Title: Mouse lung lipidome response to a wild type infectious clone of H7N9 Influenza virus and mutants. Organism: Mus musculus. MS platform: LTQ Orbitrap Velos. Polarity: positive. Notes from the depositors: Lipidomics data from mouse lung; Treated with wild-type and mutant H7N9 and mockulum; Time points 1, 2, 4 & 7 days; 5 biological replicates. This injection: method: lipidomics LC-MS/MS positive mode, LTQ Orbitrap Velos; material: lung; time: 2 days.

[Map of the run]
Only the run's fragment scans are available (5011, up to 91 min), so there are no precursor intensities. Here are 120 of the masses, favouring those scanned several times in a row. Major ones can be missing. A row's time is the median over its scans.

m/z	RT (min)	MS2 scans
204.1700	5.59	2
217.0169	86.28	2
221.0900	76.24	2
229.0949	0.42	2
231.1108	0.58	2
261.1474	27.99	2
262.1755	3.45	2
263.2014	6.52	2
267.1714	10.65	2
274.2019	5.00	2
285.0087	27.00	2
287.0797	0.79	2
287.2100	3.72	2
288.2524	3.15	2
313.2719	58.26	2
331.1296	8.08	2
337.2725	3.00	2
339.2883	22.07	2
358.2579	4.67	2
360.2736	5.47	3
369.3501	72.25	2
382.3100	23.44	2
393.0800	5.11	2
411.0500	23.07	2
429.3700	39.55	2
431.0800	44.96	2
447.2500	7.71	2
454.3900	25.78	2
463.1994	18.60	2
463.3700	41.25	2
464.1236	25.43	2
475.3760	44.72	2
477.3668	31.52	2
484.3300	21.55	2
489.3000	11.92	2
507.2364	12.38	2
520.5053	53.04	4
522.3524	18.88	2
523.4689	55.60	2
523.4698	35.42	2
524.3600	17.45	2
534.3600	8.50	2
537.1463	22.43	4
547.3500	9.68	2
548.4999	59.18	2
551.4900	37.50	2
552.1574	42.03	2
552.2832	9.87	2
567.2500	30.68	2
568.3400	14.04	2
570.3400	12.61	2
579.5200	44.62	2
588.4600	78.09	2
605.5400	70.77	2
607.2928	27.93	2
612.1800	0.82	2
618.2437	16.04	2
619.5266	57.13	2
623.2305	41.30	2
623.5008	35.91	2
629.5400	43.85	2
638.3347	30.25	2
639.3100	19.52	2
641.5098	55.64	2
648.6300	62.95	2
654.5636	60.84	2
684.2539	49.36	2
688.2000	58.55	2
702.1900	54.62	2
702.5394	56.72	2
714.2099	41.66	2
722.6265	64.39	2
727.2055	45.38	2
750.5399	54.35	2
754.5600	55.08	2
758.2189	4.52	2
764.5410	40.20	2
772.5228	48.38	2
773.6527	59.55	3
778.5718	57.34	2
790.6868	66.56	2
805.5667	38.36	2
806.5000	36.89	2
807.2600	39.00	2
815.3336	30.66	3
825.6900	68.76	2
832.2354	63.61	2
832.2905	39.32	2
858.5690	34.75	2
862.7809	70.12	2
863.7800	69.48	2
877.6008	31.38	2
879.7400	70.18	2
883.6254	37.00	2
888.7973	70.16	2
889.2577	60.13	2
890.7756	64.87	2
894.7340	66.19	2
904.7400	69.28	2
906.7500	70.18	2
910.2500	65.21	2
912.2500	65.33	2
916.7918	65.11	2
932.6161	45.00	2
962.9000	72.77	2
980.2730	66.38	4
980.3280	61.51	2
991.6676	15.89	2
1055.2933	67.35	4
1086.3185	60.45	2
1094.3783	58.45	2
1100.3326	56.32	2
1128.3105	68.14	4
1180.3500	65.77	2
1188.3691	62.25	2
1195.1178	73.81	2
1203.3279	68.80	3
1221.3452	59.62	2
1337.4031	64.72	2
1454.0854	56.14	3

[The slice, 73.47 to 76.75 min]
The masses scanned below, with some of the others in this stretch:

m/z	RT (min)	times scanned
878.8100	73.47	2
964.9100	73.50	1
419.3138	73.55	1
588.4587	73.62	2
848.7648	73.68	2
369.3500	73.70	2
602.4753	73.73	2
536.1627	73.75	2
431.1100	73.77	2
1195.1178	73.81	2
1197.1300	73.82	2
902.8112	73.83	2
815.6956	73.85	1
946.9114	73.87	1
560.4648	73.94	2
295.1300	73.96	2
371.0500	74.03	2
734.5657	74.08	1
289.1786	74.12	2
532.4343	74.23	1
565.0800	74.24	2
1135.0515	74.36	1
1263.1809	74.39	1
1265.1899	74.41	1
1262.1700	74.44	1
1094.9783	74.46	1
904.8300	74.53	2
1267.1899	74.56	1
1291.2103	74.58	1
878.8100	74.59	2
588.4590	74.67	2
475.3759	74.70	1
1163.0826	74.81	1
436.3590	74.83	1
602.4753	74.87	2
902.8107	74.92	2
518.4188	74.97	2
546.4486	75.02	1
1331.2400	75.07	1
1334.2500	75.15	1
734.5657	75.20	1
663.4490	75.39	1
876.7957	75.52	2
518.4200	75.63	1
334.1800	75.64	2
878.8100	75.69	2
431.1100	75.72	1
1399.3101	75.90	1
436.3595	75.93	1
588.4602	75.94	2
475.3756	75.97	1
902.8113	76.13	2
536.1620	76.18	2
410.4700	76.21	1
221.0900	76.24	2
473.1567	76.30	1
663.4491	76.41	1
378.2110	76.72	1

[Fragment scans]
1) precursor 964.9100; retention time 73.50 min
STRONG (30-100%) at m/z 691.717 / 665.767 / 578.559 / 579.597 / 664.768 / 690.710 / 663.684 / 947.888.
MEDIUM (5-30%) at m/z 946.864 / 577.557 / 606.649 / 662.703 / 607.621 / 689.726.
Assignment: Tentative composition C61H120NO6+. What was isolated is the M+2 isotope of that ion.

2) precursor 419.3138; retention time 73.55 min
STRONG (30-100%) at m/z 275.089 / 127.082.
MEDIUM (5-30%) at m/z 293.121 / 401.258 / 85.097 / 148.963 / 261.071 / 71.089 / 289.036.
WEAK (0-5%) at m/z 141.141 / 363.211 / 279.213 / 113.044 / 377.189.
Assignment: Ion formula C26H43O4+; adduct and structure open. A better scan would help confirm this. Much of the strong signal is not assigned to this ion.

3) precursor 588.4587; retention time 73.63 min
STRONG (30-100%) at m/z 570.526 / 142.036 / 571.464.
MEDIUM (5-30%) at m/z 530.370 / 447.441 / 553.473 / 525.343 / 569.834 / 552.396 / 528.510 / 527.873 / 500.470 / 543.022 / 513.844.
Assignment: Tentative composition C36H62NO5+. A better scan would help confirm this.

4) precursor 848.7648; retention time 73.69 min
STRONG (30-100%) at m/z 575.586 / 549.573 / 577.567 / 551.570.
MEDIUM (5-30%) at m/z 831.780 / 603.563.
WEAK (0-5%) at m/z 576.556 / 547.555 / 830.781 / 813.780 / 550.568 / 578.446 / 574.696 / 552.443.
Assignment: Ion formula C53H102NO6+; adduct and structure open. A better scan would help confirm this.

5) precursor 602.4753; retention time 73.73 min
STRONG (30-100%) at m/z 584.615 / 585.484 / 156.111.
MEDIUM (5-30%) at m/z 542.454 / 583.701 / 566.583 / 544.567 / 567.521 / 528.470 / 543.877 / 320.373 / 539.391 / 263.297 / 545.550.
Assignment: Tentative composition C37H64NO5+. A better scan would help confirm this.

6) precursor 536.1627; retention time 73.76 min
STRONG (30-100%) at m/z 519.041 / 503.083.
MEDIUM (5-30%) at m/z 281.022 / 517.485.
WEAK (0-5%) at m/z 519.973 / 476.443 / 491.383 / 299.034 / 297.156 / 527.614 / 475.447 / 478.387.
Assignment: Likely siloxane background ion. A better scan would help confirm this.

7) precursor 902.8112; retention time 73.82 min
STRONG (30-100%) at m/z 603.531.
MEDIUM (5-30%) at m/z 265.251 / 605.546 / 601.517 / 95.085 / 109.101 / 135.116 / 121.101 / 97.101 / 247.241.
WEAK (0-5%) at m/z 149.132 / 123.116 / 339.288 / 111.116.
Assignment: [M+NH4]+ of TG 54:3, C57H104O6 (rule-based lipid annotation).
Assigned peaks: m/z 605.546 C39H73O4+; m/z 603.531 C39H71O4+; m/z 601.517 C39H69O4+; m/z 339.288 C21H39O3+; m/z 265.251 C18H33O+; m/z 247.241 C18H31+; m/z 149.132 C11H17+; m/z 135.116 C10H15+; m/z 123.116 C9H15+; m/z 121.101 C9H13+; m/z 111.116 C8H15+; m/z 109.101 C8H13+; m/z 97.101 C7H13+; m/z 95.085 C7H11+

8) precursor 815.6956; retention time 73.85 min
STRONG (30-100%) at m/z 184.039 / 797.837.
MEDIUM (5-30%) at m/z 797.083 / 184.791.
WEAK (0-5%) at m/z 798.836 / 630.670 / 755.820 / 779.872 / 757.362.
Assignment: Tentative composition C47H96N2O6P+. A better scan would help confirm this.

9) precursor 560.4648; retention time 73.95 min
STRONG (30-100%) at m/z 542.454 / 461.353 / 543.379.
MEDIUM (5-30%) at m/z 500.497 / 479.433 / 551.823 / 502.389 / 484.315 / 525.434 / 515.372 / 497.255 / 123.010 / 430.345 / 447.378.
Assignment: Tentative composition C35H62NO4+.

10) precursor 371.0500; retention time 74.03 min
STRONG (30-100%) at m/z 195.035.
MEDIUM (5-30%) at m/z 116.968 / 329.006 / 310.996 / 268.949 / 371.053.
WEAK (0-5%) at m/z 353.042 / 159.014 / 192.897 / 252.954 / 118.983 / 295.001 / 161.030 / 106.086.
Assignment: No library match. Tentative formulas, best first: C15H16FN2O4S2+ 0.36.

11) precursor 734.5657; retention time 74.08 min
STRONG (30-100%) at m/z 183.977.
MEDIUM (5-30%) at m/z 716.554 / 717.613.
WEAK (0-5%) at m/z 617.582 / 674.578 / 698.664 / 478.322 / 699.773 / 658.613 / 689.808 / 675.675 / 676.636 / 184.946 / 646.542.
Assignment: Ion formula C40H81NO8P+; adduct and structure open.
Assigned peaks: m/z 716.554 C40H79NO7P+ loss of H2O

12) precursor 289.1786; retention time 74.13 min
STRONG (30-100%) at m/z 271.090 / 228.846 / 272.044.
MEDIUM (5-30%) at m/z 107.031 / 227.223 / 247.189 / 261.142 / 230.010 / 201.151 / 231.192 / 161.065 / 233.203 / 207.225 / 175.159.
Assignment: Tentative composition C18H25O3+. A better scan would help confirm this. Much of the strong signal is not assigned to this ion.

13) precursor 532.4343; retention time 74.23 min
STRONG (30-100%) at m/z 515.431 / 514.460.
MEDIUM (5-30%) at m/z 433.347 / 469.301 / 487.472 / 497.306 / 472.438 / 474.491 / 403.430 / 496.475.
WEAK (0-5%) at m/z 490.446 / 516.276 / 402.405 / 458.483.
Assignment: Tentative composition C33H58NO4+.
Assigned peaks: m/z 515.431 C33H57NO3+•; m/z 433.347 C31H45O+; m/z 403.430 C29H55+

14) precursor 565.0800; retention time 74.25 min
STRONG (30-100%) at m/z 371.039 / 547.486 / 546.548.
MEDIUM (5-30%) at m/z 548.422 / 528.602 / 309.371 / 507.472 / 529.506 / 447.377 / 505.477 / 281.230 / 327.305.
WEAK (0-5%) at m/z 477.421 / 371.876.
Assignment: [M+H]+ of C16H26N2O16P2; a weak lead is dTDP-D-glucose, Cc1cn(C2CC(O)C(COP(=O)(O)OP(=O)(O)OC3OC(CO)C(O)C(O)C3O)O2)c(=O)[nH]c1=O or something close to it. A better scan would help confirm this.

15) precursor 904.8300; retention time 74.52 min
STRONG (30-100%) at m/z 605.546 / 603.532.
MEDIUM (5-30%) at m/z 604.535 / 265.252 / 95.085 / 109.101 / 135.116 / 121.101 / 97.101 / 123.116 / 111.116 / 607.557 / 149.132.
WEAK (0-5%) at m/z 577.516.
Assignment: Level 3: TG 54:2 | C57H106O6 | [M+NH4]+.
Assigned peaks: m/z 605.546 C39H73O4+; m/z 603.532 C39H71O4+; m/z 577.516 C37H69O4+; m/z 265.252 C18H33O+; m/z 149.132 C11H17+; m/z 135.116 C10H15+; m/z 123.116 C9H15+; m/z 121.101 C9H13+; m/z 111.116 C8H15+; m/z 109.101 C8H13+; m/z 97.101 C7H13+; m/z 95.085 C7H11+

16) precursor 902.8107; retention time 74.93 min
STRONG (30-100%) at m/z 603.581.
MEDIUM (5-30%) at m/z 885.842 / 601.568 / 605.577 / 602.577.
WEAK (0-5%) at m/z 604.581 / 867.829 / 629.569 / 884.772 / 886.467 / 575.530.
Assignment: Ion formula C57H108NO6+; adduct and structure open. A better scan would help confirm this.

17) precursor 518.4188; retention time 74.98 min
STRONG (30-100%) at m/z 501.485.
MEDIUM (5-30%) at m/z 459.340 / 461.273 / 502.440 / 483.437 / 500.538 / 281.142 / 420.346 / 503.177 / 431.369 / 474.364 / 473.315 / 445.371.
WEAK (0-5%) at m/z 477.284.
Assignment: Tentative composition C32H56NO4+. Much of the strong signal is not assigned to this ion.

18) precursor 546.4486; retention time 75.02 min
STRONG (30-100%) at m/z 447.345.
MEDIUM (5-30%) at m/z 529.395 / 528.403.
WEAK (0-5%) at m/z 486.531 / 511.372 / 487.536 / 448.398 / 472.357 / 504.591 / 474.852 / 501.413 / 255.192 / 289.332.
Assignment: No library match. Tentative formulas, best first: C34H60NO4+ 0.13.

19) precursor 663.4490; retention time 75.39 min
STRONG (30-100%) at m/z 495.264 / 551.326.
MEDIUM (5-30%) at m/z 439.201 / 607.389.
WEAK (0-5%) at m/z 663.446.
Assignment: Likely Tris(2,4-di-tert-butylphenyl)phosphate, CC(C)(C)c1ccc(OP(=O)(Oc2ccc(C(C)(C)C)cc2C(C)(C)C)Oc2ccc(C(C)(C)C)cc2C(C)(C)C)c(C(C)(C)C)c1 (C42H63O4P, [M+H]+).
Assigned peaks: m/z 663.446 precursor; m/z 607.389 C38H56O4P+ loss of C4H8; m/z 551.326 C34H48O4P+; m/z 495.264 C30H40O4P+; m/z 439.201 C26H32O4P+
Structure candidates for C42H63O4P [M+H]+, most likely first: Tris(2,4-di-tert-butylphenyl)phosphate, CC(C)(C)c1ccc(OP(=O)(Oc2ccc(C(C)(C)C)cc2C(C)(C)C)Oc2ccc(C(C)(C)C)cc2C(C)(C)C)c(C(C)(C)C)c1, p=0.80; tris(3,5-ditert-butylphenyl) phosphate, CC(C)(C)c1cc(OP(=O)(Oc2cc(C(C)(C)C)cc(C(C)(C)C)c2)Oc2cc(C(C)(C)C)cc(C(C)(C)C)c2)cc(C(C)(C)C)c1, p=0.04; none of these, p=0.16

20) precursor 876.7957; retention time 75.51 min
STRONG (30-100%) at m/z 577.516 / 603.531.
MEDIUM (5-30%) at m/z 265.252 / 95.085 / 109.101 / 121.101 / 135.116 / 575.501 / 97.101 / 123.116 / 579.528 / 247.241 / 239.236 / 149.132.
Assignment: Level 3: TG 52:2 | C55H102O6 | [M+NH4]+.
Assigned peaks: m/z 603.531 C39H71O4+; m/z 577.516 C37H69O4+; m/z 575.501 C37H67O4+; m/z 265.252 C18H33O+; m/z 247.241 C18H31+; m/z 239.236 C16H31O+; m/z 149.132 C11H17+; m/z 135.116 C10H15+; m/z 123.116 C9H15+; m/z 121.101 C9H13+; m/z 109.101 C8H13+; m/z 97.101 C7H13+; m/z 95.085 C7H11+

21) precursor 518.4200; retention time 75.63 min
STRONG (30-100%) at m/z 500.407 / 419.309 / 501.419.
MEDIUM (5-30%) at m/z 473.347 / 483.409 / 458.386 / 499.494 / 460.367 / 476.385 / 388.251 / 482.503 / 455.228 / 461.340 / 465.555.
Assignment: Tentative composition C32H56NO4+. A better scan would help confirm this.

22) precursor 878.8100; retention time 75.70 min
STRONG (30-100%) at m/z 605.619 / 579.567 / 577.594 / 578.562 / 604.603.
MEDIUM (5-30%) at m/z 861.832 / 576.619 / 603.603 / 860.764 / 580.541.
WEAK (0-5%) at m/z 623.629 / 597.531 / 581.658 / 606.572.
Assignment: Ion formula C55H108NO6+; adduct and structure open. A better scan would help confirm this.
Assigned peaks: m/z 623.629 C41H83O3+; m/z 605.619 C41H81O2+; m/z 604.603 C40H78NO2+; m/z 603.603 C41H79O2+; m/z 579.567 C38H75O3+

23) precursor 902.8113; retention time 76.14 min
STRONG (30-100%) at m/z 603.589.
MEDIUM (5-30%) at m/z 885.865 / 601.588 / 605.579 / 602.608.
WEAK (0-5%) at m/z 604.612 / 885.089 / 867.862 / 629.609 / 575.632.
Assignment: Tentative composition C57H108NO6+.

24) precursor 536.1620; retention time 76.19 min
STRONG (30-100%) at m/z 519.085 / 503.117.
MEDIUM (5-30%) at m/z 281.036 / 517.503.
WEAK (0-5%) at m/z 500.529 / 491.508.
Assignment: Likely siloxane background ion. A better scan would help confirm this.

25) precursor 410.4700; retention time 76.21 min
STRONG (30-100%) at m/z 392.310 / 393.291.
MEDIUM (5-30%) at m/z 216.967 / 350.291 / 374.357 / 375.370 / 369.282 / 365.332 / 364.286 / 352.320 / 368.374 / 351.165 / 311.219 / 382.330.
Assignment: Tentative composition C28H60N+. Much of the strong signal is not assigned to this ion.

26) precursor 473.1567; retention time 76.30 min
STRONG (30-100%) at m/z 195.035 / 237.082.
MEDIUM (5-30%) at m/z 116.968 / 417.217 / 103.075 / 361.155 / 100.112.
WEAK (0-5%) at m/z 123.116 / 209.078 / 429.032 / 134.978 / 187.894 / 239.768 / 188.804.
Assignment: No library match. Formula: undetermined. By mass alone: 103.075 C5H11O2+, 100.112 C6H14N+.

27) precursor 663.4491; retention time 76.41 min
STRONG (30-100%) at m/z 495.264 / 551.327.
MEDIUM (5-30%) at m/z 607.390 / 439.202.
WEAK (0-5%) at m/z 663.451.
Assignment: Likely Tris(2,4-di-tert-butylphenyl)phosphate, CC(C)(C)c1ccc(OP(=O)(Oc2ccc(C(C)(C)C)cc2C(C)(C)C)Oc2ccc(C(C)(C)C)cc2C(C)(C)C)c(C(C)(C)C)c1 (C42H63O4P, [M+H]+).
Assigned peaks: m/z 663.451 precursor; m/z 607.390 C38H56O4P+ loss of C4H8; m/z 551.327 C34H48O4P+; m/z 495.264 C30H40O4P+; m/z 439.202 C26H32O4P+
Structure candidates for C42H63O4P [M+H]+, most likely first: Tris(2,4-di-tert-butylphenyl)phosphate, CC(C)(C)c1ccc(OP(=O)(Oc2ccc(C(C)(C)C)cc2C(C)(C)C)Oc2ccc(C(C)(C)C)cc2C(C)(C)C)c(C(C)(C)C)c1, p=0.80; tris(3,5-ditert-butylphenyl) phosphate, CC(C)(C)c1cc(OP(=O)(Oc2cc(C(C)(C)C)cc(C(C)(C)C)c2)Oc2cc(C(C)(C)C)cc(C(C)(C)C)c2)cc(C(C)(C)C)c1, p=0.04; none of these, p=0.16

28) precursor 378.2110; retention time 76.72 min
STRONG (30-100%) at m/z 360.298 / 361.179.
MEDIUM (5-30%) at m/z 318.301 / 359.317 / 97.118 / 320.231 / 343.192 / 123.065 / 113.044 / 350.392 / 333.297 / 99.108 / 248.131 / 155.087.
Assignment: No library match. Formula: undetermined.

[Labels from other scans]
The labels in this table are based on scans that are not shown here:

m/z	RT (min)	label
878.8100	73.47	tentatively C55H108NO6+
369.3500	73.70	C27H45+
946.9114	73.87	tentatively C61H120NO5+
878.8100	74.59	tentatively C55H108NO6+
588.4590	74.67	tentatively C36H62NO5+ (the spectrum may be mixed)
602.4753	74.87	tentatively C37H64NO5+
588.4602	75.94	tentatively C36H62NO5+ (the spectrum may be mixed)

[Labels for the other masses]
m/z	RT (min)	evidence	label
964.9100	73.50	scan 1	perhaps an isotope peak of C61H120NO6+
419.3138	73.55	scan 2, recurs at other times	probably C26H43O4+ (the spectrum may be mixed) (perhaps background, or a peak's tail)
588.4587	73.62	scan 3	tentatively C36H62NO5+
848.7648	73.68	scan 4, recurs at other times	probably C53H102NO6+ (perhaps background, or a peak's tail)
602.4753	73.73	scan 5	tentatively C37H64NO5+
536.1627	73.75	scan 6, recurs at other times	probably a siloxane background ion (perhaps background, or a peak's tail)
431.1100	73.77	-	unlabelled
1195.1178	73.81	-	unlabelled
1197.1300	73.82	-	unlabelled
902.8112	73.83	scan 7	TG 54:3, C57H104O6 [M+NH4]+
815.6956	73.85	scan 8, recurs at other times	tentatively C47H96N2O6P+ (perhaps background, or a peak's tail)
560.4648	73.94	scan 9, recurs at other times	tentatively C35H62NO4+ (perhaps background, or a peak's tail)
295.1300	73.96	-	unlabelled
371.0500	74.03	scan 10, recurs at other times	unlabelled (perhaps background, or a peak's tail)
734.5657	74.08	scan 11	C40H81NO8P+
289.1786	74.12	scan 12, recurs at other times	tentatively C18H25O3+ (the spectrum may be mixed) (perhaps background, or a peak's tail)
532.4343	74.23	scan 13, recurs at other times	tentatively C33H58NO4+ (perhaps background, or a peak's tail)
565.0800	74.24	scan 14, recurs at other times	tentatively dTDP-D-glucose or an isomer, C16H26N2O16P2 [M+H]+ (perhaps background, or a peak's tail)
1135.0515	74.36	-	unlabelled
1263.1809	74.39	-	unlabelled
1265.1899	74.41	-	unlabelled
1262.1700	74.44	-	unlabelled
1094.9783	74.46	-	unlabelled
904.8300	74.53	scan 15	TG 54:2, C57H106O6 [M+NH4]+
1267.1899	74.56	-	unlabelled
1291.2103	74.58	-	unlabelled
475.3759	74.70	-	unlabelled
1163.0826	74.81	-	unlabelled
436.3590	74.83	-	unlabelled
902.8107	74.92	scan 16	probably C57H108NO6+
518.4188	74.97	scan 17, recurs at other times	tentatively C32H56NO4+ (the spectrum may be mixed) (perhaps background, or a peak's tail)
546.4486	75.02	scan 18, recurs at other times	unlabelled (perhaps background, or a peak's tail)
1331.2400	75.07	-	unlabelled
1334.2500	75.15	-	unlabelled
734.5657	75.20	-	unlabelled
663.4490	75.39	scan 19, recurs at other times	likely Tris(2,4-di-tert-butylphenyl)phosphate, C42H63O4P [M+H]+, usually a lab contaminant (perhaps background, or a peak's tail)
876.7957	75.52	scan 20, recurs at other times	TG 52:2, C55H102O6 [M+NH4]+ (perhaps background, or a peak's tail)
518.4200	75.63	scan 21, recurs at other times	tentatively C32H56NO4+ (perhaps background, or a peak's tail)
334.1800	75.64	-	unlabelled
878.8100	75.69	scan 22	probably C55H108NO6+
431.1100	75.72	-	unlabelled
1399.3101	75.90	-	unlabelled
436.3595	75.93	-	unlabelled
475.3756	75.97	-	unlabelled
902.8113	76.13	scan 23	tentatively C57H108NO6+
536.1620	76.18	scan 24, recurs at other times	probably a siloxane background ion (perhaps background, or a peak's tail)
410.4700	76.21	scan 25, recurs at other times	tentatively C28H60N+ (the spectrum may be mixed) (perhaps background, or a peak's tail)
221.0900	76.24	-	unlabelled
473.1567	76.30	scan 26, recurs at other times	unlabelled (perhaps background, or a peak's tail)
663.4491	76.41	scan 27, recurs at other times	likely Tris(2,4-di-tert-butylphenyl)phosphate, C42H63O4P [M+H]+, usually a lab contaminant (perhaps background, or a peak's tail)
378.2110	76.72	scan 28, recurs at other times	unlabelled (perhaps background, or a peak's tail)